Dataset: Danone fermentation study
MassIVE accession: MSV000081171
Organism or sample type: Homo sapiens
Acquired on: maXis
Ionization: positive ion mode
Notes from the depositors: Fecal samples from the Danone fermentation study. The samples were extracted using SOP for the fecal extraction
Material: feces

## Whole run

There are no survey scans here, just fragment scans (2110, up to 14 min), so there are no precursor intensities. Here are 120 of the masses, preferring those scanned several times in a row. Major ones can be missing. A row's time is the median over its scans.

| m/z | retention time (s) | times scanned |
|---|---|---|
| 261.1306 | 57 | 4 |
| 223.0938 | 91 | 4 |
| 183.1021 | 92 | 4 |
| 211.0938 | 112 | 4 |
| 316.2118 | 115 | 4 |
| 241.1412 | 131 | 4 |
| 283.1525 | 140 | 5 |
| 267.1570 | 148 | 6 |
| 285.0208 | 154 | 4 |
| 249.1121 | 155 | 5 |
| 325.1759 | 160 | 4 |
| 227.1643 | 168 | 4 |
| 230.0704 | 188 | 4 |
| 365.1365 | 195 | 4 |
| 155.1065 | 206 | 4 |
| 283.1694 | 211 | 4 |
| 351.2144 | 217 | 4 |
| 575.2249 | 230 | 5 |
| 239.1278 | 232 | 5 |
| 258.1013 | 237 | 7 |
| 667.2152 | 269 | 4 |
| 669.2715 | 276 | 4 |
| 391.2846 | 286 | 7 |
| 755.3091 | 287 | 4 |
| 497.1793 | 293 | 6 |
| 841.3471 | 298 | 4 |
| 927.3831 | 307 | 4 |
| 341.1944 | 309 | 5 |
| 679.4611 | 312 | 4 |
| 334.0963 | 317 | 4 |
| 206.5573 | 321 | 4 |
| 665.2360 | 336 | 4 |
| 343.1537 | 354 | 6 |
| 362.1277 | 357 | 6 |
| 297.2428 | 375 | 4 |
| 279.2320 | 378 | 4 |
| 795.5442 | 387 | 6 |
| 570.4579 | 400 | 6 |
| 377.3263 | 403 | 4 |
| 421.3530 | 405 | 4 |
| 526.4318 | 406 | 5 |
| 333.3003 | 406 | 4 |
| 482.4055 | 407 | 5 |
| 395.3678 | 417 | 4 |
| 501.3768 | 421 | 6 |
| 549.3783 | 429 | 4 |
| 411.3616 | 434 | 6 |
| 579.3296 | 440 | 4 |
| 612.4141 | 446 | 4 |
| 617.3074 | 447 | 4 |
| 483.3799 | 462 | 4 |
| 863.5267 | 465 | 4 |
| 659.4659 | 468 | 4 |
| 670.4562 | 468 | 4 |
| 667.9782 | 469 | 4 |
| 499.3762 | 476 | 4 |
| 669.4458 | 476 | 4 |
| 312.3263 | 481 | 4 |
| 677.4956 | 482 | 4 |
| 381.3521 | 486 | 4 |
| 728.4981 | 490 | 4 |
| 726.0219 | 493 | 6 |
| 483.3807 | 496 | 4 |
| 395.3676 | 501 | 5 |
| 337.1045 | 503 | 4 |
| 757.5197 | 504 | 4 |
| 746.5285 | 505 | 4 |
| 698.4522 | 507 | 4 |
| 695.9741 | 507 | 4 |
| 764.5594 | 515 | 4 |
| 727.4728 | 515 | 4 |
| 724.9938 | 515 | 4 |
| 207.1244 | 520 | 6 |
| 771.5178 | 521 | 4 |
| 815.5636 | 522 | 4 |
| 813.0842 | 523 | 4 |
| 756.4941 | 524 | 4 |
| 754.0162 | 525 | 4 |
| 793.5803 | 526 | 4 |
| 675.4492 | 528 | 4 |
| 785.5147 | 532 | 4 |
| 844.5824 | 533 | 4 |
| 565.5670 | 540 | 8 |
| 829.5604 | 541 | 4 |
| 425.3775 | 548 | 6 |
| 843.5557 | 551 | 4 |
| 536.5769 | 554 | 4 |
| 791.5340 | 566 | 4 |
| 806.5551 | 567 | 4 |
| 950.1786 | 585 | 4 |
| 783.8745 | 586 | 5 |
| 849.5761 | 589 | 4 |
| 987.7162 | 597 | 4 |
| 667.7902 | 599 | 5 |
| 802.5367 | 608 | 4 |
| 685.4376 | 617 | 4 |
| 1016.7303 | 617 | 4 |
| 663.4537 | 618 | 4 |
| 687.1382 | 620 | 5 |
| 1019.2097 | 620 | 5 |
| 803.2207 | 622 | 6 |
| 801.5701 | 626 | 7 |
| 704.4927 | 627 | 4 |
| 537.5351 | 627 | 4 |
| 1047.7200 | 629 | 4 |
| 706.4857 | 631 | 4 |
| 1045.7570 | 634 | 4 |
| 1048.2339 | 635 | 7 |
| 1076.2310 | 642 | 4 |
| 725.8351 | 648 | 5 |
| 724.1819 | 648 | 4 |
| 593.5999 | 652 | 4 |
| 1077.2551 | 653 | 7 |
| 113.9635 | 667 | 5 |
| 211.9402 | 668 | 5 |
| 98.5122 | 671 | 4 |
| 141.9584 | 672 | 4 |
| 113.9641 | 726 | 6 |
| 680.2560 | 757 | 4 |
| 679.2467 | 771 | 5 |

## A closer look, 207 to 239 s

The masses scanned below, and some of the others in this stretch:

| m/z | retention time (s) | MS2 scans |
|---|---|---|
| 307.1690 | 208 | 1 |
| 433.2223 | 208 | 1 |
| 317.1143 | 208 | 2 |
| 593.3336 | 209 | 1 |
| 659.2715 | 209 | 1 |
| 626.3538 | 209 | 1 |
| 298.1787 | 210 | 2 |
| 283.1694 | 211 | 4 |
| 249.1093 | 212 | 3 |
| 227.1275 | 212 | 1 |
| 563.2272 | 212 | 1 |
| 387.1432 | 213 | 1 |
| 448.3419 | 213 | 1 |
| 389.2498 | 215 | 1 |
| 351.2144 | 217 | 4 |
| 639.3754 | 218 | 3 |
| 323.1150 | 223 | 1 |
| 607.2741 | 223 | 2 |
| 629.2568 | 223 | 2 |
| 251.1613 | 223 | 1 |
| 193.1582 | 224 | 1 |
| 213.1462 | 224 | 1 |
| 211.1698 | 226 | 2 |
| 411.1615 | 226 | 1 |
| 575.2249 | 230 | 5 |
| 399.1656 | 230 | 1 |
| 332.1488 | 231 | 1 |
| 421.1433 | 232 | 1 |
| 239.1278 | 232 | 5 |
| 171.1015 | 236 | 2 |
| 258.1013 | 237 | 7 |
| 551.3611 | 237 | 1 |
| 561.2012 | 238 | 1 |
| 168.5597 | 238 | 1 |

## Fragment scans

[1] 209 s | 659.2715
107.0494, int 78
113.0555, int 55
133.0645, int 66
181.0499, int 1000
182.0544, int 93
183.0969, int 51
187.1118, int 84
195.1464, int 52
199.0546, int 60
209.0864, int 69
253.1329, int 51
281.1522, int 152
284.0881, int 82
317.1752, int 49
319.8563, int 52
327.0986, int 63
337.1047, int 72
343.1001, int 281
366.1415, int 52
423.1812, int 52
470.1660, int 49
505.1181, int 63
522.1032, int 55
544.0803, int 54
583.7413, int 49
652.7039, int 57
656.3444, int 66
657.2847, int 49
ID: Likely formula C34H42O13 ([M+H]+, ion C34H43O13+). A better scan would help confirm this. Estimated probability 0.70.
Annotated peaks:
- 423.1812 = C25H27O6+
- 343.1001 = C15H19O9+
- 337.1047 = C20H17O5+
- 317.1752 = C19H25O4+
- 281.1522 = C19H21O2+
- 187.1118 = C13H15O+
- 181.0499 = C9H9O4+
- 133.0645 = C9H9O+
- 107.0494 = C7H7O+

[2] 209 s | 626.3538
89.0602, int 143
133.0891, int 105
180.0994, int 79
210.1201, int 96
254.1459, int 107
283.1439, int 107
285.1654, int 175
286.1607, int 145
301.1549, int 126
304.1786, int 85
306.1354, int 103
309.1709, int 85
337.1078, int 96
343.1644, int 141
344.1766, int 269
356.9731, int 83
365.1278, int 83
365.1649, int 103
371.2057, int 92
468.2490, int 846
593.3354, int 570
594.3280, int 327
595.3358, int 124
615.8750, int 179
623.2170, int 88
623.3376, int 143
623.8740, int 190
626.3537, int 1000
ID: Best ion formula, uncertain: C30H53NNaO11+. This ion alone may not settle the call.

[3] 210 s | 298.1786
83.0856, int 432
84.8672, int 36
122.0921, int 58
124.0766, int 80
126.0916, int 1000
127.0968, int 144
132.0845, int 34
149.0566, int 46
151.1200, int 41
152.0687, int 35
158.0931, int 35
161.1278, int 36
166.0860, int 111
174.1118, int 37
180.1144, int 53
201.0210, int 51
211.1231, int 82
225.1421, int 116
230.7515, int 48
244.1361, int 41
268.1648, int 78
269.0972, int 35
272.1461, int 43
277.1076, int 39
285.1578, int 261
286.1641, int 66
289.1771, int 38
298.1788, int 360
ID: Best ion formula, uncertain: C17H25NNaO2+. A better scan would help confirm this. Estimated probability 0.71.
Annotated peaks:
- 298.1788 = precursor
- 166.0860 = C9H12NO2+
- 149.0566 = C7H10NaO2+
- 126.0916 = C7H12NO+
- 83.0856 = C6H11+
Possible structures for C17H25NO2 [M+Na]+ (probability):
- 0.13 Menthyl anthranilate, CC1CCC(C(C)C)C(OC(=O)c2ccccc2N)C1
- 0.87 other

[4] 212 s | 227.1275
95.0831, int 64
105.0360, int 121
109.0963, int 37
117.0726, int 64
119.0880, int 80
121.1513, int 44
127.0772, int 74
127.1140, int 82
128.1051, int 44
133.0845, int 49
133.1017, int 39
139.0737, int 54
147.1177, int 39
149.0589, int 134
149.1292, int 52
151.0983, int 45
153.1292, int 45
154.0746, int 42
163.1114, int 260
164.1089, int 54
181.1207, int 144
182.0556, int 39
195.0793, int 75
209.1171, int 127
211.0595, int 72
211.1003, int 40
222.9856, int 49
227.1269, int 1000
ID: Ion formula C12H19O4+; adduct and structure open.

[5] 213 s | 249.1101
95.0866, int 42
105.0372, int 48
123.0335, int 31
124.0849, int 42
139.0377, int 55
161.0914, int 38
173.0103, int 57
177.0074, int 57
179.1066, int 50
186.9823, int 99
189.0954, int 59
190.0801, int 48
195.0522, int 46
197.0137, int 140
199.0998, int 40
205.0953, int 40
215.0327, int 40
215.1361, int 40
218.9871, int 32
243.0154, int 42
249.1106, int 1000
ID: Best ion formula, uncertain: C12H18NaO4+. A better scan would help confirm this.

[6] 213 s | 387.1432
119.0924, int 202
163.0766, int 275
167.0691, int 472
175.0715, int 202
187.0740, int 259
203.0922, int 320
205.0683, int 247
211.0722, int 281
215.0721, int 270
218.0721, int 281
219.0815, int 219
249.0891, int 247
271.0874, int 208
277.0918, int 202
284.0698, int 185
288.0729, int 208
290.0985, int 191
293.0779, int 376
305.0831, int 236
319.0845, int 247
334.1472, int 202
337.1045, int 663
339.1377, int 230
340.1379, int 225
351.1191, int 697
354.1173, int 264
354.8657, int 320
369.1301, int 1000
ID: Ion formula C21H23O7+; adduct and structure open. A better scan would help confirm this.

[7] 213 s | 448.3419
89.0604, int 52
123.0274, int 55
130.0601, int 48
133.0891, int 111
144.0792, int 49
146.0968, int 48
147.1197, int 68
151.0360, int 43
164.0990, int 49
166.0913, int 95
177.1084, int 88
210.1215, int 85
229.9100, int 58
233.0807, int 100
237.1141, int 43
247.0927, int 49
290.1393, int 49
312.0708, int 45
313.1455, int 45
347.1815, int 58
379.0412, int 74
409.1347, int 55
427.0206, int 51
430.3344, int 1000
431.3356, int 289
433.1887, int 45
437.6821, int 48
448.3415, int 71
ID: Best ion formula, uncertain: C27H46NO4+.

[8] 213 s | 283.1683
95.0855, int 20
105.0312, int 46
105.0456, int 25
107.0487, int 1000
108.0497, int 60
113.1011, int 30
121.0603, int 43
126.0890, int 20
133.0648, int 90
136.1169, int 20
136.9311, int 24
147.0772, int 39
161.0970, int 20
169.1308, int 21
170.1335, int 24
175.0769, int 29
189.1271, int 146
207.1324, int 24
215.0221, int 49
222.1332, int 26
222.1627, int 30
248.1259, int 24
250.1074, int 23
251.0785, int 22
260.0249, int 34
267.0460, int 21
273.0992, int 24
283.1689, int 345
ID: Ion formula C19H23O2+; adduct and structure open. A better scan would help confirm this. Estimated probability 0.95.
Annotated peaks:
- 283.1689 = precursor
- 189.1271 = C13H17O+
- 133.0648 = C9H9O+
- 107.0487 = C7H7O+

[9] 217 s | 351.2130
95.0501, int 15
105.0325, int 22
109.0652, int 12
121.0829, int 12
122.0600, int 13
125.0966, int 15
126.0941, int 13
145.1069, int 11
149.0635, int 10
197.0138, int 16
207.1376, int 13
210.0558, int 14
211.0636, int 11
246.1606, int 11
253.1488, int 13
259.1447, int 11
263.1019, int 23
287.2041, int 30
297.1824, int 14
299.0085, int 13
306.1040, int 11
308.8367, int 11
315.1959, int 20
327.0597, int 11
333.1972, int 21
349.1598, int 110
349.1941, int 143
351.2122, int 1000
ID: Best ion formula, uncertain: C18H32NaO5+. A better scan would help confirm this.

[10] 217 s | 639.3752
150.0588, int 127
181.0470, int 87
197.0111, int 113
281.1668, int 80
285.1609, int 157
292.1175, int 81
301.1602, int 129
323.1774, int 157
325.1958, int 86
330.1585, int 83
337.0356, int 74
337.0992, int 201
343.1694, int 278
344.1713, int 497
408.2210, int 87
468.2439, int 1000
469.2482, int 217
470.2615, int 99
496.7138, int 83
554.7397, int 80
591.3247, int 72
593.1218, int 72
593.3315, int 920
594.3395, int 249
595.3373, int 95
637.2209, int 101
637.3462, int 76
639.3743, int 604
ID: Likely formula C35H50N4O7 ([M+H]+, ion C35H51N4O7+). A better scan would help confirm this. Estimated probability 0.87.
Annotated peaks:
- 639.3743 = precursor
- 593.3315 = C33H45N4O6+
- 470.2615 = C26H36N3O5+
- 344.1713 = C16H26NO7+
- 343.1694 = C24H23O2+
- 330.1585 = C21H20N3O+
- 323.1774 = C25H23+
- 292.1175 = C15H18NO5+
- 285.1609 = C17H21N2O2+

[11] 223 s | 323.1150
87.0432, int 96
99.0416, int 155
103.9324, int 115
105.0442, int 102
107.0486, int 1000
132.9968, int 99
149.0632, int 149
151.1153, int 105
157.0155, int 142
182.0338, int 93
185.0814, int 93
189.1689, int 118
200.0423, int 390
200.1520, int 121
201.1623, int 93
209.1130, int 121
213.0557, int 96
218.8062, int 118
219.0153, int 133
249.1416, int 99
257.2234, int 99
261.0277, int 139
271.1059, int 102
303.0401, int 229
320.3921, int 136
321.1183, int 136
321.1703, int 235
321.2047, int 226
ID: Best ion formula, uncertain: C16H20ClN2O3+. Some main peaks are unassigned, so the spectrum may be mixed.

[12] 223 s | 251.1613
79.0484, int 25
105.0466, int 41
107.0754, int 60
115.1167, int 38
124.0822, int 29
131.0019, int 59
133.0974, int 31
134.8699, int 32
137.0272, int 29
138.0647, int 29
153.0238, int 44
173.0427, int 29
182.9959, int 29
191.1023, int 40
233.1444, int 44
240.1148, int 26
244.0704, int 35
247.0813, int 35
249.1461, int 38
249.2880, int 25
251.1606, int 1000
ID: Best ion formula, uncertain: C13H24NaO3+. A better scan would help confirm this.

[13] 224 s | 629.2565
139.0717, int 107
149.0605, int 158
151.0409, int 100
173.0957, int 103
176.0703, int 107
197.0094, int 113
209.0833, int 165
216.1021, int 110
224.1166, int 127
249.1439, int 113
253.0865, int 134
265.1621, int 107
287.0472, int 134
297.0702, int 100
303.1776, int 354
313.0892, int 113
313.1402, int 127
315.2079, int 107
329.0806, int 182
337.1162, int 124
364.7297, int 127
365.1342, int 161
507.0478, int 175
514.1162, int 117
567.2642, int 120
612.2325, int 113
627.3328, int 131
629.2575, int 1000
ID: Ion formula C31H42NaO12+; adduct and structure open. This ion alone may not settle the call.

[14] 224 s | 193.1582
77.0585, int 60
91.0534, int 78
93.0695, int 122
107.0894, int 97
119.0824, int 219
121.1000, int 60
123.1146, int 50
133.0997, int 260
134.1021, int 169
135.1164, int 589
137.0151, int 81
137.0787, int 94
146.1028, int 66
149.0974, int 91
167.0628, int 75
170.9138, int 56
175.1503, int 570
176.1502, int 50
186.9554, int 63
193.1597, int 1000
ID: Ion formula C13H21O+; adduct and structure open. A better scan would help confirm this.

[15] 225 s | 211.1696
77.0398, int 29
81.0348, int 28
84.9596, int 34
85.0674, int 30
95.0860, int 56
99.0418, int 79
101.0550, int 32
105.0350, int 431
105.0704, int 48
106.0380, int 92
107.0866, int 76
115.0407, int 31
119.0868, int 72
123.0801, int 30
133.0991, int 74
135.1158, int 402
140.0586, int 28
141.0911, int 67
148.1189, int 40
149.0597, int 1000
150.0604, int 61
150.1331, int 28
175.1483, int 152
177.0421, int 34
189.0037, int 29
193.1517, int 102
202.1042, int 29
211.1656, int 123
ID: Ion formula C13H23O2+; adduct and structure open. A better scan would help confirm this. Some main peaks are unassigned, so the spectrum may be mixed.

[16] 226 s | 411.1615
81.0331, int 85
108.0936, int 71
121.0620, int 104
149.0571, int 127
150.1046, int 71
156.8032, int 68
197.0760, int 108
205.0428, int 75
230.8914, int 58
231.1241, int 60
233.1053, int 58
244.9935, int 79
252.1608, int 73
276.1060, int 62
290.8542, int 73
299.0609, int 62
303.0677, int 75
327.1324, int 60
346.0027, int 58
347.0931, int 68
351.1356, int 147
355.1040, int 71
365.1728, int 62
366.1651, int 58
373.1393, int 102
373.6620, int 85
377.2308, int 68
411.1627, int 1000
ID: Best ion formula, uncertain: C18H28NaO9+. A better scan would help confirm this.

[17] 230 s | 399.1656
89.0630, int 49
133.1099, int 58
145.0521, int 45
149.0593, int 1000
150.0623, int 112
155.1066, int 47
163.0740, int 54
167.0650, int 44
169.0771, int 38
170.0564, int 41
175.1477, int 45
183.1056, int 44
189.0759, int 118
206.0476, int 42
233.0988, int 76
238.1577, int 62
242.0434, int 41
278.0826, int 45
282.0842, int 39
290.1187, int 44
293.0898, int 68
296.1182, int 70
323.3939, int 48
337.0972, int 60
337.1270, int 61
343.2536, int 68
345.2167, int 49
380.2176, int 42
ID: Best ion formula, uncertain: C19H27O9+. A better scan would help confirm this. Estimated probability 0.80.
Annotated peaks:
- 337.1270 = C17H21O7+
- 189.0759 = C8H13O5+
- 175.1477 = C13H19+
- 155.1066 = C9H15O2+
- 149.0593 = C9H9O2+

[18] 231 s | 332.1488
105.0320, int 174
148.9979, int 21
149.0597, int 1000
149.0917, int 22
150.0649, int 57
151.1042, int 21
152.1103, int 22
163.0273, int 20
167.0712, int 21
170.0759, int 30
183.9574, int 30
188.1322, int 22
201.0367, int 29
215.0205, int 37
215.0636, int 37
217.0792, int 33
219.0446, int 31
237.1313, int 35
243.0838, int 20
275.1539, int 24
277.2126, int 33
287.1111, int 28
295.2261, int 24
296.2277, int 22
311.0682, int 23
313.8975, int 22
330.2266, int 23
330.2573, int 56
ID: [M+NH4]+ of C18H18O5, probably Diethylene glycol dibenzoate, O=C(OCCOCCOC(=O)c1ccccc1)c1ccccc1. A better scan would help confirm this. Estimated probability 0.72.
Annotated peaks:
- 149.0597 = C9H9O2+ (piece *CCOC(=O)c1ccccc1)
Possible structures for C18H18O5 [M+NH4]+ (probability):
- 0.72 Diethylene glycol dibenzoate, O=C(OCCOCCOC(=O)c1ccccc1)c1ccccc1
- 0.28 other

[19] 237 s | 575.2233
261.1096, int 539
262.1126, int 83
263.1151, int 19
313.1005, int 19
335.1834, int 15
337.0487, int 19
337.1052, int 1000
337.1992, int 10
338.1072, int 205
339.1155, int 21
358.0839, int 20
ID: Best ion formula, uncertain: C31H36NaO9+. Estimated probability 0.60.
Annotated peaks:
- 261.1096 = C13H18NaO4+

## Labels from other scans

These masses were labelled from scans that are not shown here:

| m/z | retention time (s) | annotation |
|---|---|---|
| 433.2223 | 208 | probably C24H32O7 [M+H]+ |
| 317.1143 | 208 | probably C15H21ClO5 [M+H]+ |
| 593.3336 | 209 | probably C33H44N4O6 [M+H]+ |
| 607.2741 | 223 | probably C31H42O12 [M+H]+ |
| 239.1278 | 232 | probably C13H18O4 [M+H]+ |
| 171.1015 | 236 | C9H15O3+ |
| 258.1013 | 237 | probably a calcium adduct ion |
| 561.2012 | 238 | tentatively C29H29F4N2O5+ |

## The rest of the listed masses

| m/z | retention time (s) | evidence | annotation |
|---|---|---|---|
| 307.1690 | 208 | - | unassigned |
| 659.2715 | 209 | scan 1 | probably C34H42O13 [M+H]+ |
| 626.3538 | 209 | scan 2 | tentatively C30H53NNaO11+ |
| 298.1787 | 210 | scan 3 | tentatively C17H25NNaO2+ |
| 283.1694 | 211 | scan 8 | probably C19H23O2+ |
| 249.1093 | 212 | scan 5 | tentatively C12H18NaO4+ |
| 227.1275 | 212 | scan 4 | probably C12H19O4+ |
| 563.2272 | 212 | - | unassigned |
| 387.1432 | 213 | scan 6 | probably C21H23O7+ |
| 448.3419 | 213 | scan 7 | tentatively C27H46NO4+ |
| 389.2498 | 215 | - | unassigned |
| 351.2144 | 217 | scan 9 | tentatively C18H32NaO5+ |
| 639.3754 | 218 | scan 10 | probably C35H50N4O7 [M+H]+ |
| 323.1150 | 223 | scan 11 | tentatively C16H20ClN2O3+ (the spectrum may be mixed) |
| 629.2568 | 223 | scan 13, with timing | probably [M+Na]+ of the molecule that gives 607.2741 (C31H42O12) |
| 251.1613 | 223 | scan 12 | tentatively C13H24NaO3+ |
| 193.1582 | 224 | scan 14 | probably C13H21O+ |
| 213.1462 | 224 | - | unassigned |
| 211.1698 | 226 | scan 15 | probably C13H23O2+ (the spectrum may be mixed) |
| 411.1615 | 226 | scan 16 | tentatively C18H28NaO9+ |
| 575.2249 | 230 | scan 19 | tentatively C31H36NaO9+ |
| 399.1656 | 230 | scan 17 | tentatively C19H27O9+ |
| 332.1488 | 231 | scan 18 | likely Diethylene glycol dibenzoate, C18H18O5 [M+NH4]+, usually a lab contaminant |
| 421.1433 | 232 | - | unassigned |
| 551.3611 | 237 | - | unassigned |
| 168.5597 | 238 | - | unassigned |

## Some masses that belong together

- At 223 s, 2 masses probably come from one molecule, C31H42O12: 607.2741 [M+H]+ and 629.2568 [M+Na]+.